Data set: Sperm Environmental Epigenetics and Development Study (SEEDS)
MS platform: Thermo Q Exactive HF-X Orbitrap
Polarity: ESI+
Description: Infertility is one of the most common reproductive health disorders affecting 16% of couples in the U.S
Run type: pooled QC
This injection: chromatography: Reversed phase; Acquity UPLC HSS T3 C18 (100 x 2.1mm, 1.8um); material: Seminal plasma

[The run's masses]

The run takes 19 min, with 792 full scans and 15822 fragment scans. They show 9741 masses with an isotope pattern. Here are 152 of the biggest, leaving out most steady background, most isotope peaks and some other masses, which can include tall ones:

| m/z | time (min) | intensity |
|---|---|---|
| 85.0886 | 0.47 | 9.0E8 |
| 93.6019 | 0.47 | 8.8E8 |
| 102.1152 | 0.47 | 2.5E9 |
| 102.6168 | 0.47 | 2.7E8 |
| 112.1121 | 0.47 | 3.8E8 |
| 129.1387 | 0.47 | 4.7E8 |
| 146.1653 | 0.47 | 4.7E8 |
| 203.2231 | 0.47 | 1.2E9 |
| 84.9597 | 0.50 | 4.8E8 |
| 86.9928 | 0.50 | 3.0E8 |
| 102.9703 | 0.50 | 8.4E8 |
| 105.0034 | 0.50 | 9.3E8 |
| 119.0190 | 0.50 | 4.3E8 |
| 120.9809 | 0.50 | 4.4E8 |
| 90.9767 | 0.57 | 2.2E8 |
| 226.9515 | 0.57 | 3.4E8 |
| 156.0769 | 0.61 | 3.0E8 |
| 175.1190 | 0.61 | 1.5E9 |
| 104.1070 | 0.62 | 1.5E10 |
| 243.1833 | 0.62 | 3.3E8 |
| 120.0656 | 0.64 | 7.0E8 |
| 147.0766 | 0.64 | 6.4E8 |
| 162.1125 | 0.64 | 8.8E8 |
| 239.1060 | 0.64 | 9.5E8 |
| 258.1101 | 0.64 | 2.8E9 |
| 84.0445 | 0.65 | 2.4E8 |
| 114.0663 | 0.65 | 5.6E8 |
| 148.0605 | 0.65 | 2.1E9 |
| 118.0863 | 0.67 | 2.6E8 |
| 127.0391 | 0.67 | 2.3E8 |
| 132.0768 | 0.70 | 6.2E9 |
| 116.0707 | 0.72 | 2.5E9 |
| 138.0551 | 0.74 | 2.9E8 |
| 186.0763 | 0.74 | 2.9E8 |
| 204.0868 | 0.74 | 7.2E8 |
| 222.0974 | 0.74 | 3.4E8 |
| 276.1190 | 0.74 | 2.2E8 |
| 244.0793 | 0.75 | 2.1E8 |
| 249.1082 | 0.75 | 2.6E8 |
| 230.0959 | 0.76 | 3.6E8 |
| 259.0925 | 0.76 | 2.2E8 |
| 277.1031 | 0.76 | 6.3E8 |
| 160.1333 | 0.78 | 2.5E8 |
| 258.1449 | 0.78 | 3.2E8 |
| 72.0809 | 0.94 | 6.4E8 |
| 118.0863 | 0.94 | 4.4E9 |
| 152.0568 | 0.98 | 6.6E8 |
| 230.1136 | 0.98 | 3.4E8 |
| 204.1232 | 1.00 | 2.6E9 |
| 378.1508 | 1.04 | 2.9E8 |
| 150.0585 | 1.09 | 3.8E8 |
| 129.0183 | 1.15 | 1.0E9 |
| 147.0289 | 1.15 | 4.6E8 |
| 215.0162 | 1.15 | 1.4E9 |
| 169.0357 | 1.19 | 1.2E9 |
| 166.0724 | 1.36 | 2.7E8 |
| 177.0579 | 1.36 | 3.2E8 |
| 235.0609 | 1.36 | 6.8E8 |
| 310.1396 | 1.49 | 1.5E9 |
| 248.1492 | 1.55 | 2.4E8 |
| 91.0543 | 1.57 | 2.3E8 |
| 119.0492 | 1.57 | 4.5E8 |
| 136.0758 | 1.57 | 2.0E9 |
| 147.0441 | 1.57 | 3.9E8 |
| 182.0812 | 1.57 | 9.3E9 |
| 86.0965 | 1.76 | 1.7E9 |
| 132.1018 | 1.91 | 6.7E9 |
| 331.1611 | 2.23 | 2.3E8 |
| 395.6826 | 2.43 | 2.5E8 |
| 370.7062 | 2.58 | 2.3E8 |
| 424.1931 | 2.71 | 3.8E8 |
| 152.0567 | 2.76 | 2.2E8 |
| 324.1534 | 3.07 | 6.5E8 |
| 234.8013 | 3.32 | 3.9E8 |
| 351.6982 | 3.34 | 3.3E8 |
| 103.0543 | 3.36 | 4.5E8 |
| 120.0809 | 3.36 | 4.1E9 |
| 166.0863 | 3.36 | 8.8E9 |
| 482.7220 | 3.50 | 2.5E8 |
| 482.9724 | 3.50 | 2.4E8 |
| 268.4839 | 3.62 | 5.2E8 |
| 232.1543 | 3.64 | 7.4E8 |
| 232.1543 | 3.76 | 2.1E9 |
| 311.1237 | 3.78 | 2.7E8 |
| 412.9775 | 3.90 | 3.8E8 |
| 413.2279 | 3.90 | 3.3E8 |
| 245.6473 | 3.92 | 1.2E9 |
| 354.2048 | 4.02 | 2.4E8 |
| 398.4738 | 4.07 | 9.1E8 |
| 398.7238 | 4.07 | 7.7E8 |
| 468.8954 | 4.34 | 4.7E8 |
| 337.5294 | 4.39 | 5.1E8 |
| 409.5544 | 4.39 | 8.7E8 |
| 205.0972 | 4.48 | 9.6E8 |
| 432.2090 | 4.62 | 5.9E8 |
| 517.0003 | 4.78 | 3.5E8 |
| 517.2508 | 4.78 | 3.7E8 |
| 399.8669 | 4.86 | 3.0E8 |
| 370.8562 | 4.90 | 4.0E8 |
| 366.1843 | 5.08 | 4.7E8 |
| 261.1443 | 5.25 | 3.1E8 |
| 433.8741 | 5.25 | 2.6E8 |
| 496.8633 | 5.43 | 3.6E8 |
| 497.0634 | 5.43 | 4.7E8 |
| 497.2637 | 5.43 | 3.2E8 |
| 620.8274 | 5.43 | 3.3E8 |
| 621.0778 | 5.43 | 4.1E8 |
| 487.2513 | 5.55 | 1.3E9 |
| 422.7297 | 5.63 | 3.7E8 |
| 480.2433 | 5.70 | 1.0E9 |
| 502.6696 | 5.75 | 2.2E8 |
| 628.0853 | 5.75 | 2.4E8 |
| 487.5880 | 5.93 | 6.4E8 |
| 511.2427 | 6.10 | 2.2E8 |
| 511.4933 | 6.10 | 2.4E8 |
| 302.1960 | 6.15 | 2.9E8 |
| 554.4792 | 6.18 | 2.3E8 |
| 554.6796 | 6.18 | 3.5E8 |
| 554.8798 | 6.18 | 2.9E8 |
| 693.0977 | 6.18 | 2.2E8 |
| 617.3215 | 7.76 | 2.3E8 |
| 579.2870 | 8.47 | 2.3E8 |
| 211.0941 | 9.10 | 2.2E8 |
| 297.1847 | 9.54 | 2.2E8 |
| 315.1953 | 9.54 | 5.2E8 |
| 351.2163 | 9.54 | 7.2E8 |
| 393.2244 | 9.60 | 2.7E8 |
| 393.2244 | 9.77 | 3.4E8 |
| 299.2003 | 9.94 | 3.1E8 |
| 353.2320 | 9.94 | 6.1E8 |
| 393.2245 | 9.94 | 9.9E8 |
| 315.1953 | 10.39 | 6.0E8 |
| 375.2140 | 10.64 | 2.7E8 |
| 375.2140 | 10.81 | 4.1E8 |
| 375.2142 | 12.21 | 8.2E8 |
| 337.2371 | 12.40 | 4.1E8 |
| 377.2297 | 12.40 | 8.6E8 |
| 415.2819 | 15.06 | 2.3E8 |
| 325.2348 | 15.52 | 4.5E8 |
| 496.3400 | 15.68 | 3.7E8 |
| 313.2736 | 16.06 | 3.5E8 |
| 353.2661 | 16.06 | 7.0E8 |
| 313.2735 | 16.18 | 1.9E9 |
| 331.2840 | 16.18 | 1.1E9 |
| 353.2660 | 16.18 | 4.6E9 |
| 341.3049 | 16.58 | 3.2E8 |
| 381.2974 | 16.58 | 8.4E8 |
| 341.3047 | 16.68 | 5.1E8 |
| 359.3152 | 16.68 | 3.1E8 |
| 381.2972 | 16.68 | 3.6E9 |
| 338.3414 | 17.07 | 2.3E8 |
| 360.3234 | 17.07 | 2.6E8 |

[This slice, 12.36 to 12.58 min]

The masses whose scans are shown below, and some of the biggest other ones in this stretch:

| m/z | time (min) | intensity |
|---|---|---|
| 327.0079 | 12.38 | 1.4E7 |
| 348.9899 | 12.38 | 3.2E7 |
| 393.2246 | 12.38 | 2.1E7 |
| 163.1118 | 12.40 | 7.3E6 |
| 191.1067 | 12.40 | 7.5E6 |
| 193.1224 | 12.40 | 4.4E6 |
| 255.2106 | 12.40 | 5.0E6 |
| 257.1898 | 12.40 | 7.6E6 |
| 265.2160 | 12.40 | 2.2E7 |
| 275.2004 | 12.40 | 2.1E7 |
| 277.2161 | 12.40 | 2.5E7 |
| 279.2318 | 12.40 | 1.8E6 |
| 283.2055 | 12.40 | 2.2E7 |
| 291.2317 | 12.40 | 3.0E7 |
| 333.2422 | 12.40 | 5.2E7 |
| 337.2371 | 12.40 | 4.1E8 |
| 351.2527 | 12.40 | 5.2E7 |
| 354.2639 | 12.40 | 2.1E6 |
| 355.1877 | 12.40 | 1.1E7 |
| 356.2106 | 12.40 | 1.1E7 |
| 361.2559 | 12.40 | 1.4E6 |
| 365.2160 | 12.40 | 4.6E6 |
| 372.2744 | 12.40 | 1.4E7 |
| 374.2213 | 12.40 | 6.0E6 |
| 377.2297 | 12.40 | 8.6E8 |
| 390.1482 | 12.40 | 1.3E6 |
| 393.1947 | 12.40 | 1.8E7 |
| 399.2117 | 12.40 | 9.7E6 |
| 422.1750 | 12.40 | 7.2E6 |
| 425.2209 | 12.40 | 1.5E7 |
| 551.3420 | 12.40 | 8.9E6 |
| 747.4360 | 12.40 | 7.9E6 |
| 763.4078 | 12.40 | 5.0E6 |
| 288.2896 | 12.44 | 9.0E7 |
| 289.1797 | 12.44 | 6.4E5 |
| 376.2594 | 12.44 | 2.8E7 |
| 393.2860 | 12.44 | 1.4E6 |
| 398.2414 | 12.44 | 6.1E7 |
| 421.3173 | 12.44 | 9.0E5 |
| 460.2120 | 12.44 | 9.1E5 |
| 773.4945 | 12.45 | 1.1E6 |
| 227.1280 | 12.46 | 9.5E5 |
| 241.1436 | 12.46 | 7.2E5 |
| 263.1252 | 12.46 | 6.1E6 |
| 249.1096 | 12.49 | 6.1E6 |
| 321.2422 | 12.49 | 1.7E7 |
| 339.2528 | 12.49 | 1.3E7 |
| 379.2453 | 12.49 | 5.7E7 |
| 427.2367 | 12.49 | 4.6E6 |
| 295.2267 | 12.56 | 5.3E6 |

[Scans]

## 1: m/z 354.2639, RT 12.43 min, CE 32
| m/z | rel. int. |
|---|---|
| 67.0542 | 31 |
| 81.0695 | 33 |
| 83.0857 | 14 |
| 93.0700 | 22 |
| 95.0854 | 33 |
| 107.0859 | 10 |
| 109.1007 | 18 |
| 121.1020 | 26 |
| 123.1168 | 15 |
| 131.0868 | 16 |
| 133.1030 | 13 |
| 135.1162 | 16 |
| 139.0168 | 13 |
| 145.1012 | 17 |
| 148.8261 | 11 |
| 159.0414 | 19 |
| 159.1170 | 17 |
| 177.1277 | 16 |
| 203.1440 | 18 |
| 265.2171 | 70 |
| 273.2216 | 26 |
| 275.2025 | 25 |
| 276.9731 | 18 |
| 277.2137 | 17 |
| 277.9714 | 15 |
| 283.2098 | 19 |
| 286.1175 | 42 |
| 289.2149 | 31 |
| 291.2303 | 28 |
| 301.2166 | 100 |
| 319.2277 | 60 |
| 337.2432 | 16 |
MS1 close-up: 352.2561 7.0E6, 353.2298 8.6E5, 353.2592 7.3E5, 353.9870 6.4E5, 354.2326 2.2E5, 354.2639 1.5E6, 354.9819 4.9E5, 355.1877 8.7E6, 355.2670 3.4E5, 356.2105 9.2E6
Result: [M+NH4]+ of C20H32O4; best candidate, uncertain: Prostaglandin A1, CCCCCC(O)C=CC1C=CC(=O)C1CCCCCCC(=O)O.
Peak formulas, by exact mass:
- 319.2277 C20H31O3+ loss of H2O + NH3
- 301.2166 C20H29O2+ loss of 2 H2O + NH3
- 273.2216 C19H29O+
- 265.2171 C17H29O2+ loss of C3H7NO2
- 177.1277 C12H17O+
- 159.1170 C12H15+
- 145.1012 C11H13+
- 135.1162 C10H15+
- 123.1168 C9H15+
- 121.1020 C9H13+
- 109.1007 C8H13+
- 107.0859 C8H11+
- 95.0854 C7H11+
- 93.0700 C7H9+
- 83.0857 C6H11+
- 81.0695 C6H9+
- 67.0542 C5H7+
Candidates for C20H32O4 [M+NH4]+, with the chance of each:
- Prostaglandin A1, CCCCCC(O)C=CC1C=CC(=O)C1CCCCCCC(=O)O, p=0.58
- Bicyclo Prostaglandin E1, CCCCC1C(=O)CCC2C(CCCCCCC(=O)O)C(=O)CC12, p=0.23
- CCCCCCC#CC1C(O)CC(=O)C1CCCCCCC(=O)O, p=0.06
- CCCCCC1=CCC2C(CC(=O)C2CCCCCCC(=O)O)O1, p=0.04
- something else, p=0.09

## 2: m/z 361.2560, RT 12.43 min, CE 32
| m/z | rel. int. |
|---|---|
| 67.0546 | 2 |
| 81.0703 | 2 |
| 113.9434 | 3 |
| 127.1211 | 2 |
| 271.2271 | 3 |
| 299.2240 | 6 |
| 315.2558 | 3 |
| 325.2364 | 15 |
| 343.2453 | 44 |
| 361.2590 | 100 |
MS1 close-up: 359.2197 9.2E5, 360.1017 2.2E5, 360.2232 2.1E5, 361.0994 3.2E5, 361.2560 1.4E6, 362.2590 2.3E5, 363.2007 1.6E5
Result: Losses from the precursor: H2O to 343.2453. By mass alone: 67.0546 C5H7+.

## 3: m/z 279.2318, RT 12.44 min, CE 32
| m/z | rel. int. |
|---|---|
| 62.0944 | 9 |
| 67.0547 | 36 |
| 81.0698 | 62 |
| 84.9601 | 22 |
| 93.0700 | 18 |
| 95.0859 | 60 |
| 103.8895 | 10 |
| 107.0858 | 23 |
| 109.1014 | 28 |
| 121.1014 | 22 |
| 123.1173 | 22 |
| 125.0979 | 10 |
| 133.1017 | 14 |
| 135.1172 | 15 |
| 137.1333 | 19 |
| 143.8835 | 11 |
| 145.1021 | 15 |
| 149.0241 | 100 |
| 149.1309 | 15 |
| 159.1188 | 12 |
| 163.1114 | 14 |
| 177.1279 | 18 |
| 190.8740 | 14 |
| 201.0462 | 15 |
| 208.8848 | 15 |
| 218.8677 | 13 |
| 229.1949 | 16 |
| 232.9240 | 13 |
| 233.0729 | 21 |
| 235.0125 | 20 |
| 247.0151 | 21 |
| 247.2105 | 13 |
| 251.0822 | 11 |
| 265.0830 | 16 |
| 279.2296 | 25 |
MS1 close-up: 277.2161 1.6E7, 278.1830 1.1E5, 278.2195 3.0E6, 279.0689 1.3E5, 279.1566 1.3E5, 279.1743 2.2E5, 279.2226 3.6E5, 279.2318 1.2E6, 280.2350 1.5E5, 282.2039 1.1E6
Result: Ion formula C18H31O2+; adduct and structure open.
Peak formulas, by exact mass:
- 279.2296 precursor
- 229.1949 C17H25+
- 177.1279 C12H17O+
- 163.1114 C11H15O+
- 145.1021 C11H13+
- 137.1333 C10H17+
- 135.1172 C10H15+
- 133.1017 C10H13+
- 123.1173 C9H15+
- 121.1014 C9H13+
- 109.1014 C8H13+
- 107.0858 C8H11+
- 95.0859 C7H11+
- 93.0700 C7H9+
- 81.0698 C6H9+
- 67.0547 C5H7+

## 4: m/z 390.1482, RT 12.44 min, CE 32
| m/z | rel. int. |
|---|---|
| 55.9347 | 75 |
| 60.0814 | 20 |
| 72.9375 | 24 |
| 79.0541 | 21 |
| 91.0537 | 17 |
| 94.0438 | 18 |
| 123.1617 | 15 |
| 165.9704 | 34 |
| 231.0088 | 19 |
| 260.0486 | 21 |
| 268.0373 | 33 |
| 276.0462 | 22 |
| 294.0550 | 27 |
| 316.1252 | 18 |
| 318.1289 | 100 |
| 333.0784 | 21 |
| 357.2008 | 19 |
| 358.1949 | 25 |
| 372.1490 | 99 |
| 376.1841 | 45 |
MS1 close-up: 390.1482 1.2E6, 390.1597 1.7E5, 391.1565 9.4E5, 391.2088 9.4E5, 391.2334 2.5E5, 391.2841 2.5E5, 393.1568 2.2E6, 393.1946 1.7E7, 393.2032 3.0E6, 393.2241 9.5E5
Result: By mass alone: 91.0537 C7H7+, 79.0541 C6H7+, 60.0814 C3H10N+. Commonly read as 91.0537 (benzyl or tropylium), though other structures fit.

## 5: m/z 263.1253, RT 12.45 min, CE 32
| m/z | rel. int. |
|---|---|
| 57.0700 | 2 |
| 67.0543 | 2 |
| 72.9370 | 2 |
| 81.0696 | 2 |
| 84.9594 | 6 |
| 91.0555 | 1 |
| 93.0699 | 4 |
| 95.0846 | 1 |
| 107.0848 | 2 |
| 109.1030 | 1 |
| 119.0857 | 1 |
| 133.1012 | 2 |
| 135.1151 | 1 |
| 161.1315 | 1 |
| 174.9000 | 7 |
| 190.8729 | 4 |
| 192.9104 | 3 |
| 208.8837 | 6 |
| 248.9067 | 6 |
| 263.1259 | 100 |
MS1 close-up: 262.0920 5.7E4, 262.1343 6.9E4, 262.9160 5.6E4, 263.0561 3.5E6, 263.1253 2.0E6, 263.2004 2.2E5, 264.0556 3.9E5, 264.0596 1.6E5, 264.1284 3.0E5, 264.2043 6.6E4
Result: Reads as inorganic or metal-containing ion. The spectrum may be mixed.

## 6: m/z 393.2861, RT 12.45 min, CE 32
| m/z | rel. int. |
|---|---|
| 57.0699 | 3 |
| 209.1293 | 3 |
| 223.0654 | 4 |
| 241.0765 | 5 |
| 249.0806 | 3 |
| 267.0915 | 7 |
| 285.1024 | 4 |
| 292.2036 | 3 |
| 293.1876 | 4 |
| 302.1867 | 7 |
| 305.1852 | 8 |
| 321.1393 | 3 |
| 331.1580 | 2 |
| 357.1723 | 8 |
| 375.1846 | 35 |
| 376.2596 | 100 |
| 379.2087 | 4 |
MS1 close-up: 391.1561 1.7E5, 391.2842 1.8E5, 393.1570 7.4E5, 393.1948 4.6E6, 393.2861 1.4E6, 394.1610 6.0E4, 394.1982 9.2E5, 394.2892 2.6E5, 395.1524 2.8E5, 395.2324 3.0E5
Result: [M+NH4]+ of C21H33N3O3; best candidate, uncertain: CC(C)(C)C(=O)Nc1cc(NC(=O)C(C)(C)C)cc(NC(=O)C(C)(C)C)c1. This scan alone may not settle the call. The spectrum may be mixed.
Peak formulas, by exact mass:
- 376.2596 C21H34N3O3+ loss of NH3
- 305.1852 C17H25N2O3+ loss of C4H12N2
Candidates for C21H33N3O3 [M+NH4]+, with the chance of each:
- CC(C)(C)C(=O)Nc1cc(NC(=O)C(C)(C)C)cc(NC(=O)C(C)(C)C)c1, p=0.61
- N-[3,5-bis(2-methylbutanoylamino)phenyl]-2-methylbutanamide, CCC(C)C(=O)Nc1cc(NC(=O)C(C)CC)cc(NC(=O)C(C)CC)c1, p=0.04
- something else, p=0.35

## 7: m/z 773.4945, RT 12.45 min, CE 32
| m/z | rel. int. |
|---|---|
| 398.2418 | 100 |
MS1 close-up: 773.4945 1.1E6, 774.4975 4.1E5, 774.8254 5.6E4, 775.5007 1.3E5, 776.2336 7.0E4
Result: [2M+Na]+ of C21H33N3O3; best candidate, uncertain: CC(C)(C)C(=O)Nc1cc(NC(=O)C(C)(C)C)cc(NC(=O)C(C)(C)C)c1. Class: Benzene and substituted derivatives. This ion alone may not settle the call.
Peak formulas, by exact mass:
- 398.2418 C21H33N3NaO3+

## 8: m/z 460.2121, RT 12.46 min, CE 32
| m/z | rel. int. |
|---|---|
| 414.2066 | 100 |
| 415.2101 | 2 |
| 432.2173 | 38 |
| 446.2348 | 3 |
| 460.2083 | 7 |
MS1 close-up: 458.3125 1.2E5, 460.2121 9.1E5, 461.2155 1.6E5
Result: Losses from the precursor: CO to 432.2173, CH2O2 to 414.2066. Tentative formulas, best first: C28H30NO5+ 0.82. If right, neutral C28H29NO5, [M+H]+. Under C28H30NO5+: assigned product ions: 432.2173 C27H30NO4+, 414.2066 C27H28NO3+.

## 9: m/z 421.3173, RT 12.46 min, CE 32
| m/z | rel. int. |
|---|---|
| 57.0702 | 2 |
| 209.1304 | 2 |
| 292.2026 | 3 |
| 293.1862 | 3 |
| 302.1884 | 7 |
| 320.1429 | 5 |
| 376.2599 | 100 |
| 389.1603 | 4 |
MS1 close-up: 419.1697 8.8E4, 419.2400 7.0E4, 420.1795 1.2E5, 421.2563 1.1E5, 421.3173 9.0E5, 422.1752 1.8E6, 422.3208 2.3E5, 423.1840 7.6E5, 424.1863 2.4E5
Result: Losses from the precursor: C2H7N to 376.2599. Tentative formulas, best first: C23H41N4O3+ 0.60. If right, neutral C23H40N4O3, [M+H]+.

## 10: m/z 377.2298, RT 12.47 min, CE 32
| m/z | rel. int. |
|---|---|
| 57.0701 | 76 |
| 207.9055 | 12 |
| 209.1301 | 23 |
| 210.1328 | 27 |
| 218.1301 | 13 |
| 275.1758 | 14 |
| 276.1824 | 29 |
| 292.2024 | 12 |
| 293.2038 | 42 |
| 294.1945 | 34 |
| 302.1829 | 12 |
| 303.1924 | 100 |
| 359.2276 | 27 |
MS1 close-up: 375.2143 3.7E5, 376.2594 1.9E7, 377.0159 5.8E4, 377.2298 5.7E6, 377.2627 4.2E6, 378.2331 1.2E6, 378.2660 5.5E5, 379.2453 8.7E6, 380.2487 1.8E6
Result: Ion formula C20H34NaO5+; adduct and structure open. This scan alone may not settle the call.

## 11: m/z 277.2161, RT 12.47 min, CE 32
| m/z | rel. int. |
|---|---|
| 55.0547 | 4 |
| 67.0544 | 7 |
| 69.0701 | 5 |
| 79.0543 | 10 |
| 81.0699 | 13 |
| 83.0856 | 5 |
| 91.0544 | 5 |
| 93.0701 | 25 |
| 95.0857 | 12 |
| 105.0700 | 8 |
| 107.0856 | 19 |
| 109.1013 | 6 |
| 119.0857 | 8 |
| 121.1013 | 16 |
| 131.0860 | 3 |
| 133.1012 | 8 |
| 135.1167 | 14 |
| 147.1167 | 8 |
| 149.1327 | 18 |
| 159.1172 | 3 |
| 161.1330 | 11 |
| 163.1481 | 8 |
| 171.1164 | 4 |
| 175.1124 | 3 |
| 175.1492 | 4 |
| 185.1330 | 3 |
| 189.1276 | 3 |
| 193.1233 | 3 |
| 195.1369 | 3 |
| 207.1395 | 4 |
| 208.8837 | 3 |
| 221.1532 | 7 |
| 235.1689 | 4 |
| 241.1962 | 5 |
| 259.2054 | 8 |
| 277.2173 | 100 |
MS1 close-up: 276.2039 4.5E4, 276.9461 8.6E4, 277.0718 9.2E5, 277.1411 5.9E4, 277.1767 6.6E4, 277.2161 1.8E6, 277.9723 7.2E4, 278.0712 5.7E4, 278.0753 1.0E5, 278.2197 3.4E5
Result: Ion formula C18H29O2+; adduct and structure open.
Peak formulas, by exact mass:
- 277.2173 precursor
- 259.2054 C18H27O+ loss of H2O
- 241.1962 C18H25+ loss of 2 H2O
- 235.1689 C15H23O2+ loss of C3H6
- 221.1532 C14H21O2+ loss of C4H8
- 193.1233 C12H17O2+ loss of C6H12
- 189.1276 C13H17O+ loss of C5H12O
- 175.1492 C13H19+
- 175.1124 C12H15O+
- 163.1481 C12H19+
- 161.1330 C12H17+
- 159.1172 C12H15+
- 149.1327 C11H17+
- 147.1167 C11H15+
- 135.1167 C10H15+
- 133.1012 C10H13+
- 131.0860 C10H11+
- 121.1013 C9H13+
- 119.0857 C9H11+
- 109.1013 C8H13+
- 107.0856 C8H11+
- 105.0700 C8H9+
- 95.0857 C7H11+
- 93.0701 C7H9+
- 91.0544 C7H7+
- 83.0856 C6H11+
- 81.0699 C6H9+
- 79.0543 C6H7+
- 69.0701 C5H9+
- 67.0544 C5H7+
- 55.0547 C4H7+

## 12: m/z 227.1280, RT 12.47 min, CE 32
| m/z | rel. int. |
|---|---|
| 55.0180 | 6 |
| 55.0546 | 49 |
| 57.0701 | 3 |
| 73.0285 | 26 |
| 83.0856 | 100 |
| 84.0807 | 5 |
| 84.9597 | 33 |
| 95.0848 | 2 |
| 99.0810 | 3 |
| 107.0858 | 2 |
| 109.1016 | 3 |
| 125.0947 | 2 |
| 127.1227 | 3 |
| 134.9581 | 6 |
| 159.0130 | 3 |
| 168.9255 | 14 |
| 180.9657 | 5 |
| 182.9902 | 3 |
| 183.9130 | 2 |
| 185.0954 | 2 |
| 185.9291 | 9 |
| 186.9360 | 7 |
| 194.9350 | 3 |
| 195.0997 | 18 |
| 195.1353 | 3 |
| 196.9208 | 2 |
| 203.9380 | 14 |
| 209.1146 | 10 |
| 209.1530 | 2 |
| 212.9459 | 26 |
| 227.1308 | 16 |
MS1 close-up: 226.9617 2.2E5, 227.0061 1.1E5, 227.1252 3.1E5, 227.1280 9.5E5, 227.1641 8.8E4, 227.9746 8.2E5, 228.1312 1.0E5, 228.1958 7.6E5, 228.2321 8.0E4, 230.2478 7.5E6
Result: Ion C12H19O4+, likely [M+H]+ of C12H18O4; structure open.
Peak formulas, by exact mass:
- 83.0856 C6H11+
- 73.0285 C3H5O2+
- 55.0546 C4H7+
- 55.0180 C3H3O+
Candidates for C12H18O4 [M+H]+, with the chance of each:
- 1,6-Bis(acryloyloxy)hexane, C=CC(=O)OCCCCCCOC(=O)C=C, p=0.29
- (3-methyl-5-prop-2-enoyloxypentyl) prop-2-enoate, C=CC(=O)OCCC(C)CCOC(=O)C=C, p=0.06
- something else, p=0.65

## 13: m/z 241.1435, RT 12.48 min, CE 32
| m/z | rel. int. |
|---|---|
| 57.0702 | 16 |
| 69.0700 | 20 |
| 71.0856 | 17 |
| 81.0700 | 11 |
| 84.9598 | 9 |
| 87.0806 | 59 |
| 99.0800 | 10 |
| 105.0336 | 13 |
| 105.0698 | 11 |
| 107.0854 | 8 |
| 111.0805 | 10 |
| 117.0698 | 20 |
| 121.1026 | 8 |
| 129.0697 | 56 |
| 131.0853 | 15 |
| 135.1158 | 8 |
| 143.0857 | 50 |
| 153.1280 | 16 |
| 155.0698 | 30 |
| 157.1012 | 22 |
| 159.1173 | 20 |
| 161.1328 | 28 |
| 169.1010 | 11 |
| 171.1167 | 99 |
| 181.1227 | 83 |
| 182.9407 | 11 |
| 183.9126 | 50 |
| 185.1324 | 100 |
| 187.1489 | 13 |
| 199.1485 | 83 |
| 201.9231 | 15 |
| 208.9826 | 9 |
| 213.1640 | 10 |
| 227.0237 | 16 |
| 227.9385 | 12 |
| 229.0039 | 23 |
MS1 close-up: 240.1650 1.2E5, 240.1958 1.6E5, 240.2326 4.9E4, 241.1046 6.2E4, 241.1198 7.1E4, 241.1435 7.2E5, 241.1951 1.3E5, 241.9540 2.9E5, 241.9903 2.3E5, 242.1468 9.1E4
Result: Tentative composition C13H21O4+. This spectrum alone may not be enough to confirm it.
Peak formulas, by exact mass:
- 181.1227 C11H17O2+ loss of C2H4O2
- 169.1010 C13H13+
- 161.1328 C12H17+ loss of CH4O4
- 159.1173 C12H15+
- 157.1012 C12H13+
- 155.0698 C8H11O3+ loss of C5H10O
- 153.1280 C10H17O+ loss of C3H4O3
- 143.0857 C11H11+
- 131.0853 C10H11+
- 129.0697 C10H9+
- 117.0698 C9H9+
- 111.0805 C7H11O+
- 107.0854 C8H11+
- 105.0698 C8H9+
- 105.0336 C7H5O+
- 99.0800 C6H11O+
- 87.0806 C5H11O+
- 81.0700 C6H9+
- 71.0856 C5H11+
- 69.0700 C5H9+
- 57.0702 C4H9+

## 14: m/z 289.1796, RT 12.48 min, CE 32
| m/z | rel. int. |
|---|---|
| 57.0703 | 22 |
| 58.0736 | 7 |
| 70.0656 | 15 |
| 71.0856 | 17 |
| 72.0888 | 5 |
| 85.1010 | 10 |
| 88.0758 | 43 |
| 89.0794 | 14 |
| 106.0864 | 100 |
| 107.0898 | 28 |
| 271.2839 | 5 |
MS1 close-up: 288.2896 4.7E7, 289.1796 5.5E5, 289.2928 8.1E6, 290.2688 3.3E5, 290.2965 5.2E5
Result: By mass alone: 88.0758 C4H10NO+, 85.1010 C6H13+, 71.0856 C5H11+, 70.0656 C4H8N+, 57.0703 C4H9+. The spectrum may be mixed.

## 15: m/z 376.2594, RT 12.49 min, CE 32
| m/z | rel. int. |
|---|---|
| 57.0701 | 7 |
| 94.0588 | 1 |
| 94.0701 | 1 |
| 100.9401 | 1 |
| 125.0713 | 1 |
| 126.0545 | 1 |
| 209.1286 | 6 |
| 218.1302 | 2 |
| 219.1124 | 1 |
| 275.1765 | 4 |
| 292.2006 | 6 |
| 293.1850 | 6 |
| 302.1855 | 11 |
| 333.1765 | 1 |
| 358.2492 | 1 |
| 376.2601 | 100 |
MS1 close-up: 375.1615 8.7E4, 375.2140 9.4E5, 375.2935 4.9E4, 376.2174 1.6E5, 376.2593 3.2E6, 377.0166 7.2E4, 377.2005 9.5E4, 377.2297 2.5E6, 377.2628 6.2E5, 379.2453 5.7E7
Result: Appears at about the same time as scan 6, and the two masses fit one molecule, C21H33N3O3, as [M+NH4]+ there and [M+H]+ here. That would make the ion C21H34N3O3+.
Peak formulas, by exact mass:
- 376.2601 precursor
- 358.2492 C21H32N3O2+ loss of H2O
- 302.1855 C17H24N3O2+ loss of C4H10O
- 275.1765 C16H23N2O2+
- 219.1124 C12H15N2O2+
- 218.1302 C14H18O2+•
- 209.1286 C11H17N2O2+
- 126.0545 C6H8NO2+
- 125.0713 C6H9N2O+
- 57.0701 C4H9+

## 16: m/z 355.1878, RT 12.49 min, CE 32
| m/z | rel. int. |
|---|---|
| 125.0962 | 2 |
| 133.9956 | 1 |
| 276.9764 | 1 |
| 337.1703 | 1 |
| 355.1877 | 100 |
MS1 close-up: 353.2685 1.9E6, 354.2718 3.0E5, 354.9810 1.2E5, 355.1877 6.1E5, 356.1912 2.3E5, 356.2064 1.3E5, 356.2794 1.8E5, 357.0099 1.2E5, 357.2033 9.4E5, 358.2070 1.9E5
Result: Tentative composition C20H28NaO4+. This scan alone may not settle the call.

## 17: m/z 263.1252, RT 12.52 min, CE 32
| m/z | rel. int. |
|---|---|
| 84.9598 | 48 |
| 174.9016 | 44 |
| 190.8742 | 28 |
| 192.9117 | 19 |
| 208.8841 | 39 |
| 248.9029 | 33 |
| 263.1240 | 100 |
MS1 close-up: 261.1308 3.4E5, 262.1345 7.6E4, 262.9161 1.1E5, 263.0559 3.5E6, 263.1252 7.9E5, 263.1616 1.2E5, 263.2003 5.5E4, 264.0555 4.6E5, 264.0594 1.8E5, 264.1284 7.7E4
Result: Reads as inorganic or metal-containing ion. The spectrum may be mixed.

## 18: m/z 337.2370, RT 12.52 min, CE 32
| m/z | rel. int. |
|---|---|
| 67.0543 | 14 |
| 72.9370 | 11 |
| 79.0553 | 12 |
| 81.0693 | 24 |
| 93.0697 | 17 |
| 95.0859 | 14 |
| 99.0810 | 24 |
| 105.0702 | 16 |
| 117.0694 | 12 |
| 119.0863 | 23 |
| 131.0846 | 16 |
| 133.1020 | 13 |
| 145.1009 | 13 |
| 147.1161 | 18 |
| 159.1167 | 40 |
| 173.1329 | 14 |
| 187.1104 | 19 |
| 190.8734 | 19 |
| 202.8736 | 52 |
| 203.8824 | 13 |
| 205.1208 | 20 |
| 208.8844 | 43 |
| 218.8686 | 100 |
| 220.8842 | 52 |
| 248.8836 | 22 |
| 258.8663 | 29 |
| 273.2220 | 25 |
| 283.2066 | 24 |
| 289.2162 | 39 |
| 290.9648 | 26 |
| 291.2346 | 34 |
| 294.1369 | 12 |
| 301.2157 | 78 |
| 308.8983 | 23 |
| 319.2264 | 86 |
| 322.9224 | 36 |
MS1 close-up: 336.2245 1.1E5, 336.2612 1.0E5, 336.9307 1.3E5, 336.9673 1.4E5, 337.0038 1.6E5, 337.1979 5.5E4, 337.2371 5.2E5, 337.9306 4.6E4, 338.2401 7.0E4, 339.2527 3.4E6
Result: Elutes with scan 1, and together they fit one molecule, C20H32O4, as [M+NH4]+ there and [M+H]+ here. The ion is then C20H33O4+.

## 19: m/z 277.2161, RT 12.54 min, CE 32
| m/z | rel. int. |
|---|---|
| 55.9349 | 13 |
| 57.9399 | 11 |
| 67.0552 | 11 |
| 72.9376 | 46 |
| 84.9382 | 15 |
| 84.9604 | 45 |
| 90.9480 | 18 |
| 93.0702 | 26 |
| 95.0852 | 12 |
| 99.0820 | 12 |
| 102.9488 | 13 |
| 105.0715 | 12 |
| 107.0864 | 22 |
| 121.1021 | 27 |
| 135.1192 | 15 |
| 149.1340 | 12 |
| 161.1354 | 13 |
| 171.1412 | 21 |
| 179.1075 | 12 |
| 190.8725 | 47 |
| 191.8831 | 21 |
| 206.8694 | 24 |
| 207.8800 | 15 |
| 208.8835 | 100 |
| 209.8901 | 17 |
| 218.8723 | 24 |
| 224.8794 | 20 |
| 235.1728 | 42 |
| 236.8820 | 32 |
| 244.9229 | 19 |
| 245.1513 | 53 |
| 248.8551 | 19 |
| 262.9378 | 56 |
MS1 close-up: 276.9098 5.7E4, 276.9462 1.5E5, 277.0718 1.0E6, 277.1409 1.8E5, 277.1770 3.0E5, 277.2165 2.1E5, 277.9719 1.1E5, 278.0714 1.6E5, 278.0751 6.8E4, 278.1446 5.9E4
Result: Ion formula C18H29O2+; adduct and structure open. This scan alone may not settle the call. The spectrum may be mixed.

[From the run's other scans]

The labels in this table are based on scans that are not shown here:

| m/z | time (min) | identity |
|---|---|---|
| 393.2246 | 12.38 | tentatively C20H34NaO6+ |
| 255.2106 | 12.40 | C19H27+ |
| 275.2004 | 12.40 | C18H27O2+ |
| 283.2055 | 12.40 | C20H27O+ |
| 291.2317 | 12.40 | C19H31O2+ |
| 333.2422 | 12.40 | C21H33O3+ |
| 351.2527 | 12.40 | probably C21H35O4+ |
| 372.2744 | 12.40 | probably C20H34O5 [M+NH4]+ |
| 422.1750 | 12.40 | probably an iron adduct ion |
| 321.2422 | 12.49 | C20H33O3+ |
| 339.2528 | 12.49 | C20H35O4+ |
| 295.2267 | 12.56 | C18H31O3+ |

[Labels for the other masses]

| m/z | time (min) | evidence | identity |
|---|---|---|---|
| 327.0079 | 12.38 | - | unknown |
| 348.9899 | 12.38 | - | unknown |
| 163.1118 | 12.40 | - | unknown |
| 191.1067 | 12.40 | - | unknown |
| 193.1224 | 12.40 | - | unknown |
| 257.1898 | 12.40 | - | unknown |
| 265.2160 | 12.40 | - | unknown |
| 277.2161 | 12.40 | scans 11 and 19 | C18H29O2+ |
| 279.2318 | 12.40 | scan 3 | C18H31O2+ |
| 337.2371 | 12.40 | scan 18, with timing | probably [M+H]+ of the molecule that gives 354.2639 (tentatively Prostaglandin A1) |
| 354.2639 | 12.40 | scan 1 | tentatively Prostaglandin A1, C20H32O4 [M+NH4]+ |
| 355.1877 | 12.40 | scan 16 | tentatively C20H28NaO4+ |
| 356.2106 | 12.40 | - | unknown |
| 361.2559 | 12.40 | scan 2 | unknown |
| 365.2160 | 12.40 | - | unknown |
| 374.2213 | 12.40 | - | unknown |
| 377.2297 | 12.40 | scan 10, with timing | probably [M+Na]+ of the molecule that gives 372.2744 (C20H34O5) |
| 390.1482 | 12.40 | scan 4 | unknown |
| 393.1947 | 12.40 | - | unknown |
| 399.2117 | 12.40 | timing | probably [M+2Na-H]+ of the molecule that gives 372.2744 (C20H34O5) |
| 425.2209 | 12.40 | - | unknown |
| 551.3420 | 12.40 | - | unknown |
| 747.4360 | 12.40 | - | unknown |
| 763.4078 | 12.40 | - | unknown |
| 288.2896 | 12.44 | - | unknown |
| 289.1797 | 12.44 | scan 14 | unknown |
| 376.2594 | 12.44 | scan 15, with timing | probably [M+H]+ of the molecule that gives 393.2860 (C21H33N3O3), usually a lab contaminant |
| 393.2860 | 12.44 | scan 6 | tentatively CC(C)(C)C(=O)Nc1cc(NC(=O)C(C)(C)C)cc(NC(=O)C(C)(C)C)c1, C21H33N3O3 [M+NH4]+ (the spectrum may be mixed), usually a lab contaminant |
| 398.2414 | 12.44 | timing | probably [M+Na]+ of the molecule that gives 393.2860 (C21H33N3O3), usually a lab contaminant |
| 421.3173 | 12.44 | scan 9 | unknown |
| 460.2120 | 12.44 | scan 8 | unknown |
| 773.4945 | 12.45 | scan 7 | tentatively CC(C)(C)C(=O)Nc1cc(NC(=O)C(C)(C)C)cc(NC(=O)C(C)(C)C)c1, C21H33N3O3 [2M+Na]+, usually a lab contaminant |
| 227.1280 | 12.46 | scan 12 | probably C12H18O4 [M+H]+ |
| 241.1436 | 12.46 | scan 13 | tentatively C13H21O4+ |
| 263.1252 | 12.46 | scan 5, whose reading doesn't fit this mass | unknown |
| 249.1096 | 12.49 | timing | probably [M+Na]+ of the molecule that gives 227.1280 (C12H18O4) |
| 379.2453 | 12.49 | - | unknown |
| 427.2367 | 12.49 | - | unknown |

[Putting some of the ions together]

- At 12.40 min, 2 masses probably come from one molecule, tentatively Prostaglandin A1 (C20H32O4): 354.2639 [M+NH4]+ and 337.2371 [M+H]+.
- At 12.40 min, 3 masses probably come from one molecule, C20H34O5: 372.2744 [M+NH4]+, 377.2297 [M+Na]+ and 399.2117 [M+2Na-H]+.
- At 12.44 min, 3 masses probably come from one molecule, tentatively CC(C)(C)C(=O)Nc1cc(NC(=O)C(C)(C)C)cc(NC(=O)C(C)(C)C)c1 (C21H33N3O3), usually a lab contaminant: 393.2860 [M+NH4]+, 376.2594 [M+H]+ and 398.2414 [M+Na]+.
- At 12.46 min, 2 masses probably come from one molecule, C12H18O4: 227.1280 [M+H]+ and 249.1096 [M+Na]+.